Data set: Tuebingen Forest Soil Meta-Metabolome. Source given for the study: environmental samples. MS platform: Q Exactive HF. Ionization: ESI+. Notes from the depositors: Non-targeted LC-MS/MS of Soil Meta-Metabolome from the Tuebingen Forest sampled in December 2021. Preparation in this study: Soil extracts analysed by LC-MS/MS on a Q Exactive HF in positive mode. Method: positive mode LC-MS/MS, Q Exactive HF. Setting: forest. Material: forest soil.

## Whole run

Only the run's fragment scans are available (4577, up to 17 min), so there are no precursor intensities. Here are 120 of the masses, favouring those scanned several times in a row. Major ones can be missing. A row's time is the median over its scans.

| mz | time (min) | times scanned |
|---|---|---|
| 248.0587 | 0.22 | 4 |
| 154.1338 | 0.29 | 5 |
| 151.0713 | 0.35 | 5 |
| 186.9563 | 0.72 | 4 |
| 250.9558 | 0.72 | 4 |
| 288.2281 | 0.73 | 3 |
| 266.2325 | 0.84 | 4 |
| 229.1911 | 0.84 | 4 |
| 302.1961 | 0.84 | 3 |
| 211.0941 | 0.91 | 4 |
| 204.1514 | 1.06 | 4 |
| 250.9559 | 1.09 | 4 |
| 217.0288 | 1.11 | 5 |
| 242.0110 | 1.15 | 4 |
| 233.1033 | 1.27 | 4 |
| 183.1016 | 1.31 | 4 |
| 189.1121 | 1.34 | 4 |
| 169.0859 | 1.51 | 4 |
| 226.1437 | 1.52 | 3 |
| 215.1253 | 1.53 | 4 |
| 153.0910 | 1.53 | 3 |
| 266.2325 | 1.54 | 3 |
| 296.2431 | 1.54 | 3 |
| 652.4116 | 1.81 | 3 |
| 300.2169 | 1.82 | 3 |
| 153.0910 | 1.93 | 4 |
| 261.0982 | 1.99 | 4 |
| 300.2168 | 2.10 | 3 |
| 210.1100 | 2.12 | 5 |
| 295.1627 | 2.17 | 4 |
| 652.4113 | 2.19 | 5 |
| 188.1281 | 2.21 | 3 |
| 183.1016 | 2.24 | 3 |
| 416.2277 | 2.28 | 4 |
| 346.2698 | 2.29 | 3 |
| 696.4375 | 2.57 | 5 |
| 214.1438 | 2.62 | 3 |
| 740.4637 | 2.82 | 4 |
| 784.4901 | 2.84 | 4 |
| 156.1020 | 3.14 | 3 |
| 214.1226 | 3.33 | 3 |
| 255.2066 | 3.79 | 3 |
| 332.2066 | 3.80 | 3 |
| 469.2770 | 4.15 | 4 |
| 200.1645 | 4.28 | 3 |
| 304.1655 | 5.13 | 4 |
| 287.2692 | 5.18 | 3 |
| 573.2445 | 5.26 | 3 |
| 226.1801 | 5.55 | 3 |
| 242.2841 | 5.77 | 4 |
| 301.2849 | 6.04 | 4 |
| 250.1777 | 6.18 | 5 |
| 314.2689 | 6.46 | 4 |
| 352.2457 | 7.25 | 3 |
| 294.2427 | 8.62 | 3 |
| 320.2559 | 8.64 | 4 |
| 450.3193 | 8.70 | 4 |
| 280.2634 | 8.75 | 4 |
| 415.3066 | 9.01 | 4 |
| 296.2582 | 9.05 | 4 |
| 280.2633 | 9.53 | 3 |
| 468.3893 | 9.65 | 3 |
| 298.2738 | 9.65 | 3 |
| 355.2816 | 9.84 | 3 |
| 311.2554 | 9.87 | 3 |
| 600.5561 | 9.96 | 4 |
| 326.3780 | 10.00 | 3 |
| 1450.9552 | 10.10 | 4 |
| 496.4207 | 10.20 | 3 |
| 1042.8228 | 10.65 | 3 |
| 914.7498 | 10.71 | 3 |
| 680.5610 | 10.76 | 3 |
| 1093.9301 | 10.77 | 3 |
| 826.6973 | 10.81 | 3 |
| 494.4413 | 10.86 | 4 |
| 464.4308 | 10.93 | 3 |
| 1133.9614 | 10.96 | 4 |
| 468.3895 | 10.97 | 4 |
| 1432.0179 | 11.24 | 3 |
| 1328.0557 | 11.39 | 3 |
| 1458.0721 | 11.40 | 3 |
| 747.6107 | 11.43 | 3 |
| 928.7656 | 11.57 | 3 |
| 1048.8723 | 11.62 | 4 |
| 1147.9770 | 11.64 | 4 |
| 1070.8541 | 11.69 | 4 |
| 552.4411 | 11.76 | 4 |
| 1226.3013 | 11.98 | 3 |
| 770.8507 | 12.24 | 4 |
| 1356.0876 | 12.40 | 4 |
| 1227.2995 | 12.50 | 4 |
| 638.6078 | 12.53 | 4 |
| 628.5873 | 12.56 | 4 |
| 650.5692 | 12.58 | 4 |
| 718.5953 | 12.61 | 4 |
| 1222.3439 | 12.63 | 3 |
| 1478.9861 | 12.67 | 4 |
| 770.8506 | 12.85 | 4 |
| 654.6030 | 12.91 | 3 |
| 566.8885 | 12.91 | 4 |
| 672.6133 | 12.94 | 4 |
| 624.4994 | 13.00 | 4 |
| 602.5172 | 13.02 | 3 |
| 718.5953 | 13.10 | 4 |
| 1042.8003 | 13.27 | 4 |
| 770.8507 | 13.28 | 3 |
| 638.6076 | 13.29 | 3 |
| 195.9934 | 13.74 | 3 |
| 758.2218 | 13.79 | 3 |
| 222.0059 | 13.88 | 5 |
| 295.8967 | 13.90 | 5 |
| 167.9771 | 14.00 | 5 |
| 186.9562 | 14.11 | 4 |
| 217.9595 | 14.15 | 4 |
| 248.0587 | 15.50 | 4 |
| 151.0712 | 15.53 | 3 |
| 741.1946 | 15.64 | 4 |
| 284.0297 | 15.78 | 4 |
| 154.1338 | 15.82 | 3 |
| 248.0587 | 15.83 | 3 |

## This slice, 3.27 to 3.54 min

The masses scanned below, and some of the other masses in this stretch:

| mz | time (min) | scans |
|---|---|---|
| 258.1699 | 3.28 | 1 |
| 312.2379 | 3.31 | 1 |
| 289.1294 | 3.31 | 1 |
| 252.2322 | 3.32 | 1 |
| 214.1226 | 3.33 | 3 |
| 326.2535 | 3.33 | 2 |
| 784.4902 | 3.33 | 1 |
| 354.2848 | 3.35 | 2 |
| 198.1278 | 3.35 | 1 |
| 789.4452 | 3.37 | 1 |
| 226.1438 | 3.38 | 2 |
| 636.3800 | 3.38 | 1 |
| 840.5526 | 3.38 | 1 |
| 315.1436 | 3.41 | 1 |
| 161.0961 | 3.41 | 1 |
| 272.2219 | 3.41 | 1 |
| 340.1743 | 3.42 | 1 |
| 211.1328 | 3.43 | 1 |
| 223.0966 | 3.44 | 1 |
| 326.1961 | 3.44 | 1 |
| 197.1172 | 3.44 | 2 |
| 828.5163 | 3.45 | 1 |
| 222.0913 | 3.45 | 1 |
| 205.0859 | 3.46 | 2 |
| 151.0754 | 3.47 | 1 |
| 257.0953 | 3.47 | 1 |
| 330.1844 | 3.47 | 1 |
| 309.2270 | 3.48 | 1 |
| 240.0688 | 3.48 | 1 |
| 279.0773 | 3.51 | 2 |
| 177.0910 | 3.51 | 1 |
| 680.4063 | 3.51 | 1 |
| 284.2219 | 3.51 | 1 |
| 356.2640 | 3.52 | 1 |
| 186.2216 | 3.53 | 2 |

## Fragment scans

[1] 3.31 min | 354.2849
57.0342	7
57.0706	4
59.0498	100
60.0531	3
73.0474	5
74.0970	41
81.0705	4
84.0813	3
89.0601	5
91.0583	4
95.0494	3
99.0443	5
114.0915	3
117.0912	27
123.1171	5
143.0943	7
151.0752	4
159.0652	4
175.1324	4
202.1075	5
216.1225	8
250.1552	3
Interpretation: Best ion formula, uncertain: C17H40NO6+. A better scan would help confirm this. Confidence 0.89.
Peaks:
  151.0752: C9H11O2+
  123.1171: C9H15+
  117.0912: C6H13O2+
  99.0443: C5H7O2+
  89.0601: C4H9O2+
  59.0498: C3H7O+
  57.0706: C4H9+
  57.0342: C3H5O+

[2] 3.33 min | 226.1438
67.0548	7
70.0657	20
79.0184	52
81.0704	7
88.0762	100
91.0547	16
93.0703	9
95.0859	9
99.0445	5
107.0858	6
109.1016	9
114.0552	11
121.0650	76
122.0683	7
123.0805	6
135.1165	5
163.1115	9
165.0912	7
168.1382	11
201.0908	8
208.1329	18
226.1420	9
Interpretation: The ion is C12H20NO3+. Confidence 1.00.
Peaks:
  226.1420: C12H20NO3+ precursor
  168.1382: C10H18NO+ (C2H2O2 lost)
  165.0912: C10H13O2+ (C2H7NO lost)
  163.1115: C11H15O+ (CH5NO2 lost)
  135.1165: C10H15+ (C2H5NO3 lost)
  123.0805: C8H11O+
  121.0650: C8H9O+
  109.1016: C8H13+
  107.0858: C8H11+
  99.0445: C5H7O2+
  95.0859: C7H11+
  93.0703: C7H9+
  91.0547: C7H7+
  81.0704: C6H9+
  79.0184: C5H3O+
  67.0548: C5H7+

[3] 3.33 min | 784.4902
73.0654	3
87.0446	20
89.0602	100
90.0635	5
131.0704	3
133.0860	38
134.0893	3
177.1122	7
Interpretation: Likely HO-PEG17-OH, OCCOCCOCCOCCOCCOCCOCCOCCOCCOCCOCCOCCOCCOCCOCCOCCOCCO (C34H70O18, [M+NH4]+). Confidence 0.87.
Possible structures for C34H70O18 [M+NH4]+ (probability):
  HO-PEG17-OH, OCCOCCOCCOCCOCCOCCOCCOCCOCCOCCOCCOCCOCCOCCOCCOCCOCCO (0.87)
  other (0.13)
Peaks:
  177.1122: C8H17O4+ (piece *CCOCCOCCOCCO)
  133.0860: C6H13O3+ (piece *CCOCCOCCO)
  89.0602: C4H9O2+ (piece *CCOCCO)
  87.0446: C4H7O2+

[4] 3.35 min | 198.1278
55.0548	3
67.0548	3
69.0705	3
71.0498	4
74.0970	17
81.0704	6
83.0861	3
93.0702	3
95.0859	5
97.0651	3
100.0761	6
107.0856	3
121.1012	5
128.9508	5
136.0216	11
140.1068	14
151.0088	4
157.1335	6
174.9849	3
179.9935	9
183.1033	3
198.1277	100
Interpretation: Best ion formula, uncertain: C14H16N+.

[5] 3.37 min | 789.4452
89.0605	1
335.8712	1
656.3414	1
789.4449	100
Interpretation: Elutes with scan 3, and together they fit one molecule, C34H70O18, as [M+NH4]+ there and [M+Na]+ here. Likely HO-PEG17-OH, OCCOCCOCCOCCOCCOCCOCCOCCOCCOCCOCCOCCOCCOCCOCCOCCOCCO (C34H70O18, [M+Na]+). Another ion of the same compound would help confirm this. Confidence 0.81.
Peaks:
  789.4449: C34H70NaO18+ precursor
  89.0605: C4H9O2+ (piece *CCOCCO)

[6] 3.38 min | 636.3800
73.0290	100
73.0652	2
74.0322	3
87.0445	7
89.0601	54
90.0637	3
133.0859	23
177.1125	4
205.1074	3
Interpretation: Likely formula C27H54O15 ([M+NH4]+, ion C27H58NO15+). Confidence 0.98.
Possible structures for C27H54O15 [M+NH4]+ (probability):
  O=C(O)CCOCCOCCOCCOCCOCCOCCOCCOCCOCCOCCOCCOCCO (0.16)
  O=COCCOCCOCCOCCOCCOCCOCCOCCOCCOCCOCCOCCOCCO (in silico) (0.11)
  COC(=O)COCCOCCOCCOCCOCCOCCOCCOCCOCCOCCOCCOCCO (0.07)
  other (0.66)
Peaks:
  177.1125: C8H17O4+
  133.0859: C6H13O3+
  89.0601: C4H9O2+
  87.0445: C4H7O2+
  73.0290: C3H5O2+

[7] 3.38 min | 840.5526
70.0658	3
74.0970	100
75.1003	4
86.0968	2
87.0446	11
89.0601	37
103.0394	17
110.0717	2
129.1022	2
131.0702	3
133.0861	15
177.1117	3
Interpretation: Low-mass fragments fit 133.0861 C6H13O3+, 103.0394 C4H7O3+, 89.0601 C4H9O2+, 87.0446 C4H7O2+, 74.0970 C4H12N+.

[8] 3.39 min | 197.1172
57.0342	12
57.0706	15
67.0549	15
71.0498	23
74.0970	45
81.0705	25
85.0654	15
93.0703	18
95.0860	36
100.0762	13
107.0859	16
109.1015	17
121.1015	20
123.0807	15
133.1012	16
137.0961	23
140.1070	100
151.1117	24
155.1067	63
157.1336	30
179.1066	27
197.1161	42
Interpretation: Likely formula C11H16O3 ([M+H]+, ion C11H17O3+). Confidence 0.71.
Peaks:
  197.1161: C11H17O3+ precursor
  179.1066: C11H15O2+ (H2O lost)
  155.1067: C9H15O2+ (C2H2O lost)
  151.1117: C10H15O+ (CH2O2 lost)
  137.0961: C9H13O+ (C2H4O2 lost)
  133.1012: C10H13+ (CH2O2 + H2O lost)
  123.0807: C8H11O+ (C3H6O2 lost)
  121.1015: C9H13+ (C2H4O3 lost)
  109.1015: C8H13+ (C3H4O3 lost)
  107.0859: C8H11+ (C3H6O3 lost)
  95.0860: C7H11+
  93.0703: C7H9+
  85.0654: C5H9O+
  81.0705: C6H9+
  71.0498: C4H7O+
  67.0549: C5H7+
  57.0706: C4H9+
  57.0342: C3H5O+

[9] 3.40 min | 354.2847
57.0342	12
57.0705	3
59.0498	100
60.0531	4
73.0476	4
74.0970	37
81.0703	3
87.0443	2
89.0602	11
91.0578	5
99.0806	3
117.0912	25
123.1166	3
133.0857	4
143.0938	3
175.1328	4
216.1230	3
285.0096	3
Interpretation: The ion is C17H40NO6+. Confidence 0.91.
Peaks:
  175.1328: C9H19O3+
  133.0857: C6H13O3+
  117.0912: C6H13O2+
  89.0602: C4H9O2+
  59.0498: C3H7O+
  57.0342: C3H5O+

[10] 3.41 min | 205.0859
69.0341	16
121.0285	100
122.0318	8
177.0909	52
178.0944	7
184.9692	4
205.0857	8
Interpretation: The ion is C12H13O3+. Confidence 1.00.
Peaks:
  205.0857: C12H13O3+ precursor
  177.0909: C11H13O2+ (CO lost)
  121.0285: C7H5O2+ (C5H8O lost)
  69.0341: C4H5O+

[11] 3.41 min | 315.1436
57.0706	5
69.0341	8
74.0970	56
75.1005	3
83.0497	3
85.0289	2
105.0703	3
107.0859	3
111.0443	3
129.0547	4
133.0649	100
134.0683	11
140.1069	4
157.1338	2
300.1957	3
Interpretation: Likely formula C15H22O7 ([M+H]+, ion C15H23O7+). Confidence 0.99.
Peaks:
  133.0649: C9H9O+
  129.0547: C6H9O3+
  69.0341: C4H5O+
  57.0706: C4H9+

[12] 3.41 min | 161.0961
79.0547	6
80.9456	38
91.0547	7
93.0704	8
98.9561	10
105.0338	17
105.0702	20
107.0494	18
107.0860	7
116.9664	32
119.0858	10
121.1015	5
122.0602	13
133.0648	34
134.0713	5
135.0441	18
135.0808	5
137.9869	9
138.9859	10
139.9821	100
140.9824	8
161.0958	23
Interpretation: The ion is C11H13O+. A better scan would help confirm this. Much of the strong signal is not assigned to this ion.

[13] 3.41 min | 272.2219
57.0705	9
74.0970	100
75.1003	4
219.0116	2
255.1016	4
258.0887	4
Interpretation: Likely formula C15H29NO3 ([M+H]+, ion C15H30NO3+). Confidence 0.82.
Peaks:
  74.0970: C4H12N+
  57.0705: C4H9+

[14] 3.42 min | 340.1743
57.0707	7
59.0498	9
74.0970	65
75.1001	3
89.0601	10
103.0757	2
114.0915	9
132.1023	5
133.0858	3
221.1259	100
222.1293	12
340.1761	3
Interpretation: Low-mass fragments fit 114.0915 C6H12NO+, 89.0601 C4H9O2+, 74.0970 C4H12N+, 59.0498 C3H7O+.

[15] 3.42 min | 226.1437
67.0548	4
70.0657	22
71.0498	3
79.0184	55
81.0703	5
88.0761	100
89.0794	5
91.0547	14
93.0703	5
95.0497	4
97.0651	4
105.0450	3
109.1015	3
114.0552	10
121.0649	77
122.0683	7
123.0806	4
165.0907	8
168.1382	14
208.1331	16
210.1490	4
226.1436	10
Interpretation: The ion is C12H20NO3+. Confidence 1.00.
Peaks:
  226.1436: C12H20NO3+ precursor
  208.1331: C12H18NO2+ (H2O lost)
  168.1382: C10H18NO+ (C2H2O2 lost)
  165.0907: C10H13O2+ (C2H7NO lost)
  123.0806: C8H11O+
  121.0649: C8H9O+
  97.0651: C6H9O+
  95.0497: C6H7O+
  93.0703: C7H9+
  91.0547: C7H7+
  81.0703: C6H9+
  79.0184: C5H3O+

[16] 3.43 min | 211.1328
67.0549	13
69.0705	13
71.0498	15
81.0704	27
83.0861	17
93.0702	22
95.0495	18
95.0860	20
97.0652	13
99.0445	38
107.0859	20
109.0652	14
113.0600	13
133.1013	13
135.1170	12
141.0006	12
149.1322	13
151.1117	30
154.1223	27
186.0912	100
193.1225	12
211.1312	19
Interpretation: Likely formula C12H18O3 ([M+H]+, ion C12H19O3+). Confidence 0.84.
Possible structures for C12H18O3 [M+H]+ (probability):
  Jasmonic acid, CCC=CCC1C(=O)CCC1CC(=O)O (0.16)
  [(2E,5Z,7E)-9-hydroxy-7-methylnona-2,5,7-trienyl] acetate, CC(=O)OCC=CCC=CC(C)=CCO (0.04)
  other (0.80)
Peaks:
  211.1312: C12H19O3+ precursor
  193.1225: C12H17O2+ (H2O lost)
  151.1117: C10H15O+ (C2H4O2 lost)
  149.1322: C11H17+ (CH2O3 lost)
  135.1170: C10H15+ (C2H4O3 lost)
  133.1013: C10H13+ (C2H6O3 lost)
  113.0600: C6H9O2+ (C6H10O lost)
  109.0652: C7H9O+
  107.0859: C8H11+
  99.0445: C5H7O2+
  97.0652: C6H9O+
  95.0860: C7H11+
  95.0495: C6H7O+
  93.0702: C7H9+
  83.0861: C6H11+
  81.0704: C6H9+
  71.0498: C4H7O+
  69.0705: C5H9+
  67.0549: C5H7+

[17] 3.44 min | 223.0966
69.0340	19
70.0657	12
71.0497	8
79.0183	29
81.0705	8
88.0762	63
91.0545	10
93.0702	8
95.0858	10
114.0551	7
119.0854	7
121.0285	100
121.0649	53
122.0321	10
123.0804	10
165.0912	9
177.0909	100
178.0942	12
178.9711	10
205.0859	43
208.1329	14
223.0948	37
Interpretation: Mass differences fit H2O to 205.0859, CH2O2 to 177.0909. Low-mass fragments fit 123.0804 C8H11O+, 121.0649 C8H9O+, 121.0285 C7H5O2+, 119.0854 C9H11+, 114.0551 C5H8NO2+, 95.0858 C7H11+, 93.0702 C7H9+, 91.0545 C7H7+, 88.0762 C4H10NO+, 81.0705 C6H9+, 79.0183 C5H3O+, 71.0497 C4H7O+, 70.0657 C4H8N+, 69.0340 C4H5O+.

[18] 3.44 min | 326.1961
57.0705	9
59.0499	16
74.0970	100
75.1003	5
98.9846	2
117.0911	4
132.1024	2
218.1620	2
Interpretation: The ion is C17H28NO5+. Another ion of the same compound would help confirm this. Confidence 0.92.
Peaks:
  59.0499: C3H7O+
  57.0705: C4H9+

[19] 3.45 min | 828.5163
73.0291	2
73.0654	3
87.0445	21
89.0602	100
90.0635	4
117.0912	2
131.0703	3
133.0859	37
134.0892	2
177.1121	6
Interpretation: Likely OCCOCCOCCOCCOCCOCCOCCOCCOCCOCCOCCOCCOCCOCCOCCOCCOCCOCCO (C36H74O19, [M+NH4]+). Confidence 0.70.
Possible structures for C36H74O19 [M+NH4]+ (probability):
  OCCOCCOCCOCCOCCOCCOCCOCCOCCOCCOCCOCCOCCOCCOCCOCCOCCOCCO (0.70)
  other (0.30)
Peaks:
  177.1121: C8H17O4+ (piece *CCOCCOCCOCCO)
  133.0859: C6H13O3+ (piece *CCOCCOCCO)
  89.0602: C4H9O2+ (piece *CCOCCO)
  87.0445: C4H7O2+

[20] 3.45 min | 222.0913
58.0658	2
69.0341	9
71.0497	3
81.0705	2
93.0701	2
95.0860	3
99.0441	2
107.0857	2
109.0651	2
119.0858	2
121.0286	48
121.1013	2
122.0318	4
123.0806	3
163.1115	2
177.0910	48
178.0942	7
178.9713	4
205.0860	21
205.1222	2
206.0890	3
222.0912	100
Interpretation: Low-mass fragments fit 99.0441 C5H7O2+, 95.0860 C7H11+, 71.0497 C4H7O+, 69.0341 C4H5O+.

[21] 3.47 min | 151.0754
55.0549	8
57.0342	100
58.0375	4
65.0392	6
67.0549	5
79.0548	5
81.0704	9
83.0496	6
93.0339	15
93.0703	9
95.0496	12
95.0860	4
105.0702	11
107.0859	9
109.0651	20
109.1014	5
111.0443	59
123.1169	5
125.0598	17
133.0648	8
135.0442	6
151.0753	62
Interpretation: Likely 4'-Hydroxypropiophenone, CCC(=O)c1ccc(O)cc1 (C9H10O2, [M+H]+). Confidence 0.77.
Possible structures for C9H10O2 [M+H]+ (probability):
  4'-Hydroxypropiophenone, CCC(=O)c1ccc(O)cc1 (0.77)
  other (0.23)
Peaks:
  151.0753: C9H11O2+ precursor
  135.0442: C8H7O2+ (CH4 lost)
  133.0648: C9H9O+ (H2O lost)
  125.0598: C7H9O2+ (C2H2 lost)
  111.0443: C6H7O2+ (C3H4 lost)
  109.0651: C7H9O+ (C2H2O lost)
  107.0859: C8H11+ (CO2 lost)
  105.0702: C8H9+ (CH2O2 lost)
  95.0860: C7H11+ (C2O2 lost)
  95.0496: C6H7O+ (piece *c1ccc(O)cc1)
  93.0703: C7H9+ (C2H2O2 lost)
  93.0339: C6H5O+ (piece *c1ccc(O)cc1)
  83.0496: C5H7O+ (C4H4O lost)
  81.0704: C6H9+ (C3H2O2 lost)
  79.0548: C6H7+ (C3H4O2 lost)
  67.0549: C5H7+ (C4H4O2 lost)
  65.0392: C5H5+ (C4H6O2 lost)
  57.0342: C3H5O+ (C6H6O lost)
  55.0549: C4H7+ (C5H4O2 lost)

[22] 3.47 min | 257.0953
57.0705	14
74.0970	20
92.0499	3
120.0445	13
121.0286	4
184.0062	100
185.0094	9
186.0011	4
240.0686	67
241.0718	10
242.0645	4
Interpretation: Likely formula C11H16N2O3S ([M+H]+, ion C11H17N2O3S+). Confidence 0.99. Class: Benzene and substituted derivatives.
Peaks:
  184.0062: C7H6NO3S+ (C4H11N lost)
  121.0286: C7H5O2+
  120.0445: C7H6NO+
  74.0970: C4H12N+
  57.0705: C4H9+

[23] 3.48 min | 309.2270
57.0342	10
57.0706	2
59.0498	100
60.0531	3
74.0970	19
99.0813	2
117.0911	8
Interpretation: Likely formula C15H32O6 ([M+H]+, ion C15H33O6+). Confidence 0.98.
Possible structures for C15H32O6 [M+H]+ (probability):
  PPG (5), CC(O)COC(C)COC(C)COC(C)COC(C)CO (0.28)
  CC(O)COCC(C)OC(C)COCC(C)OC(C)CO (0.08)
  CC(O)COC(C)COCC(C)OCC(C)OCC(C)O (0.04)
  OCCCOCCCOCCCOCCCOCCCO (0.03)
  other (0.57)
Peaks:
  117.0911: C6H13O2+
  59.0498: C3H7O+
  57.0342: C3H5O+

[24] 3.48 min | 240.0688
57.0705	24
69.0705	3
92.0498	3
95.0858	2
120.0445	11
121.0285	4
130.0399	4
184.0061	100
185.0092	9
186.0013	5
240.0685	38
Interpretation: Appears at about the same time as scan 22, and the two masses fit one molecule, C11H16N2O3S, as [M+H]+ there and [M+H-NH3]+ here. The ion is then C11H14NO3S+.
Peaks:
  240.0685: C11H14NO3S+ precursor
  184.0061: C7H6NO3S+ (C4H8 lost)
  120.0445: C7H6NO+
  57.0705: C4H9+

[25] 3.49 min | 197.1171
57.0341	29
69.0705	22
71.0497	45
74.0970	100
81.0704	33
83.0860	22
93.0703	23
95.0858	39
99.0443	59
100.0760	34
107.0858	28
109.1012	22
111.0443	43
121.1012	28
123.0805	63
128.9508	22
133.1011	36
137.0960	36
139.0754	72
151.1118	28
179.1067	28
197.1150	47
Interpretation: The ion is C11H17O3+. Confidence 1.00.
Peaks:
  179.1067: C11H15O2+ (H2O lost)
  151.1118: C10H15O+ (CH2O2 lost)
  139.0754: C8H11O2+ (C3H6O lost)
  137.0960: C9H13O+ (C2H4O2 lost)
  133.1011: C10H13+ (CH2O2 + H2O lost)
  123.0805: C8H11O+ (C3H6O2 lost)
  121.1012: C9H13+ (C2H4O3 lost)
  111.0443: C6H7O2+ (C5H10O lost)
  109.1012: C8H13+ (C3H4O3 lost)
  107.0858: C8H11+ (C3H6O3 lost)
  99.0443: C5H7O2+ (C6H10O lost)
  95.0858: C7H11+
  93.0703: C7H9+
  83.0860: C6H11+
  81.0704: C6H9+
  71.0497: C4H7O+
  69.0705: C5H9+
  57.0341: C3H5O+

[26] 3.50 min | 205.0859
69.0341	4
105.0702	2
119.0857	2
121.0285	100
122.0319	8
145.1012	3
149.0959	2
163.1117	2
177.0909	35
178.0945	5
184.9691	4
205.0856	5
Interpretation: The ion is C12H13O3+. Confidence 1.00.
Peaks:
  205.0856: C12H13O3+ precursor
  177.0909: C11H13O2+ (CO lost)
  121.0285: C7H5O2+ (C5H8O lost)
  69.0341: C4H5O+

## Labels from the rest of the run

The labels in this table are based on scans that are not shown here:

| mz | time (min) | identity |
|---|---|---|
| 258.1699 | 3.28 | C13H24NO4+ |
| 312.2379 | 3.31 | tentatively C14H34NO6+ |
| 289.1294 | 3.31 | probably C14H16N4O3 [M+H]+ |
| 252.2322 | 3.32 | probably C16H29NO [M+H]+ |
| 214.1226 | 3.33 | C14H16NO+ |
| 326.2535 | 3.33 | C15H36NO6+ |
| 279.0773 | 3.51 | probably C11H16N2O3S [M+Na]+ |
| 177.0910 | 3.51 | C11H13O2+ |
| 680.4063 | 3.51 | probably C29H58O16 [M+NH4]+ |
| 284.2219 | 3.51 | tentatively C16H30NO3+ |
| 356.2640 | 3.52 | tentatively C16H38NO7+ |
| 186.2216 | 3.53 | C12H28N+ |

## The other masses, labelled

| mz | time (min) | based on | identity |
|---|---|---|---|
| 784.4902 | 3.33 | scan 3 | likely HO-PEG17-OH, C34H70O18 [M+NH4]+, usually a lab contaminant |
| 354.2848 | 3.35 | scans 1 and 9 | tentatively C17H40NO6+ |
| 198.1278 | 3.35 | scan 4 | tentatively C14H16N+ |
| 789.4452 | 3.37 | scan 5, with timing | probably [M+Na]+ of the molecule that gives 784.4902 (likely HO-PEG17-OH), usually a lab contaminant |
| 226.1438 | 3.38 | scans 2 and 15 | C12H20NO3+ |
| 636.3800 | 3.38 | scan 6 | probably C27H54O15 [M+NH4]+ |
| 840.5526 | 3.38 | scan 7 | not assigned |
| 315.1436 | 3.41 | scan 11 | probably C15H22O7 [M+H]+ |
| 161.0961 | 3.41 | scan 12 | probably C11H13O+ (the spectrum may be mixed) |
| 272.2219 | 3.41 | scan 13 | probably C15H29NO3 [M+H]+ |
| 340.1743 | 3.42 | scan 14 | not assigned |
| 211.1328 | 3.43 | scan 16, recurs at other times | probably C12H18O3 [M+H]+ (perhaps background, or a peak's tail) |
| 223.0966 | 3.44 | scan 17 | not assigned |
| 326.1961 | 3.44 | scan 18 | probably C17H28NO5+ |
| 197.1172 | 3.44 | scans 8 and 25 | probably C11H16O3 [M+H]+ |
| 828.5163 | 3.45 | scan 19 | likely OCCOCCOCCOCCOCCOCCOCCOCCOCCOCCOCCOCCOCCOCCOCCOCCOCCOCCO, C36H74O19 [M+NH4]+, usually a lab contaminant |
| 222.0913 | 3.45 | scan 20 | not assigned |
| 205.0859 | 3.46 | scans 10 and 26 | C12H13O3+ |
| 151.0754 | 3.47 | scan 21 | likely 4'-Hydroxypropiophenone, C9H10O2 [M+H]+ |
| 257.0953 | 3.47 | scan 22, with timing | probably [M+NH4]+ of the molecule that gives 240.0688 (C11H13NO3S) |
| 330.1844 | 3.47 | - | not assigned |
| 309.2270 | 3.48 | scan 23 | probably C15H32O6 [M+H]+ |
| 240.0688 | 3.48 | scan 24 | probably C11H13NO3S [M+H]+ |

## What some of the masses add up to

- At 3.33 min, 2 masses probably come from one molecule, likely HO-PEG17-OH (C34H70O18), usually a lab contaminant: 784.4902 [M+NH4]+ and 789.4452 [M+Na]+.
- At 3.48 min, 2 masses probably come from one molecule, C11H13NO3S: 240.0688 [M+H]+ and 257.0953 [M+NH4]+.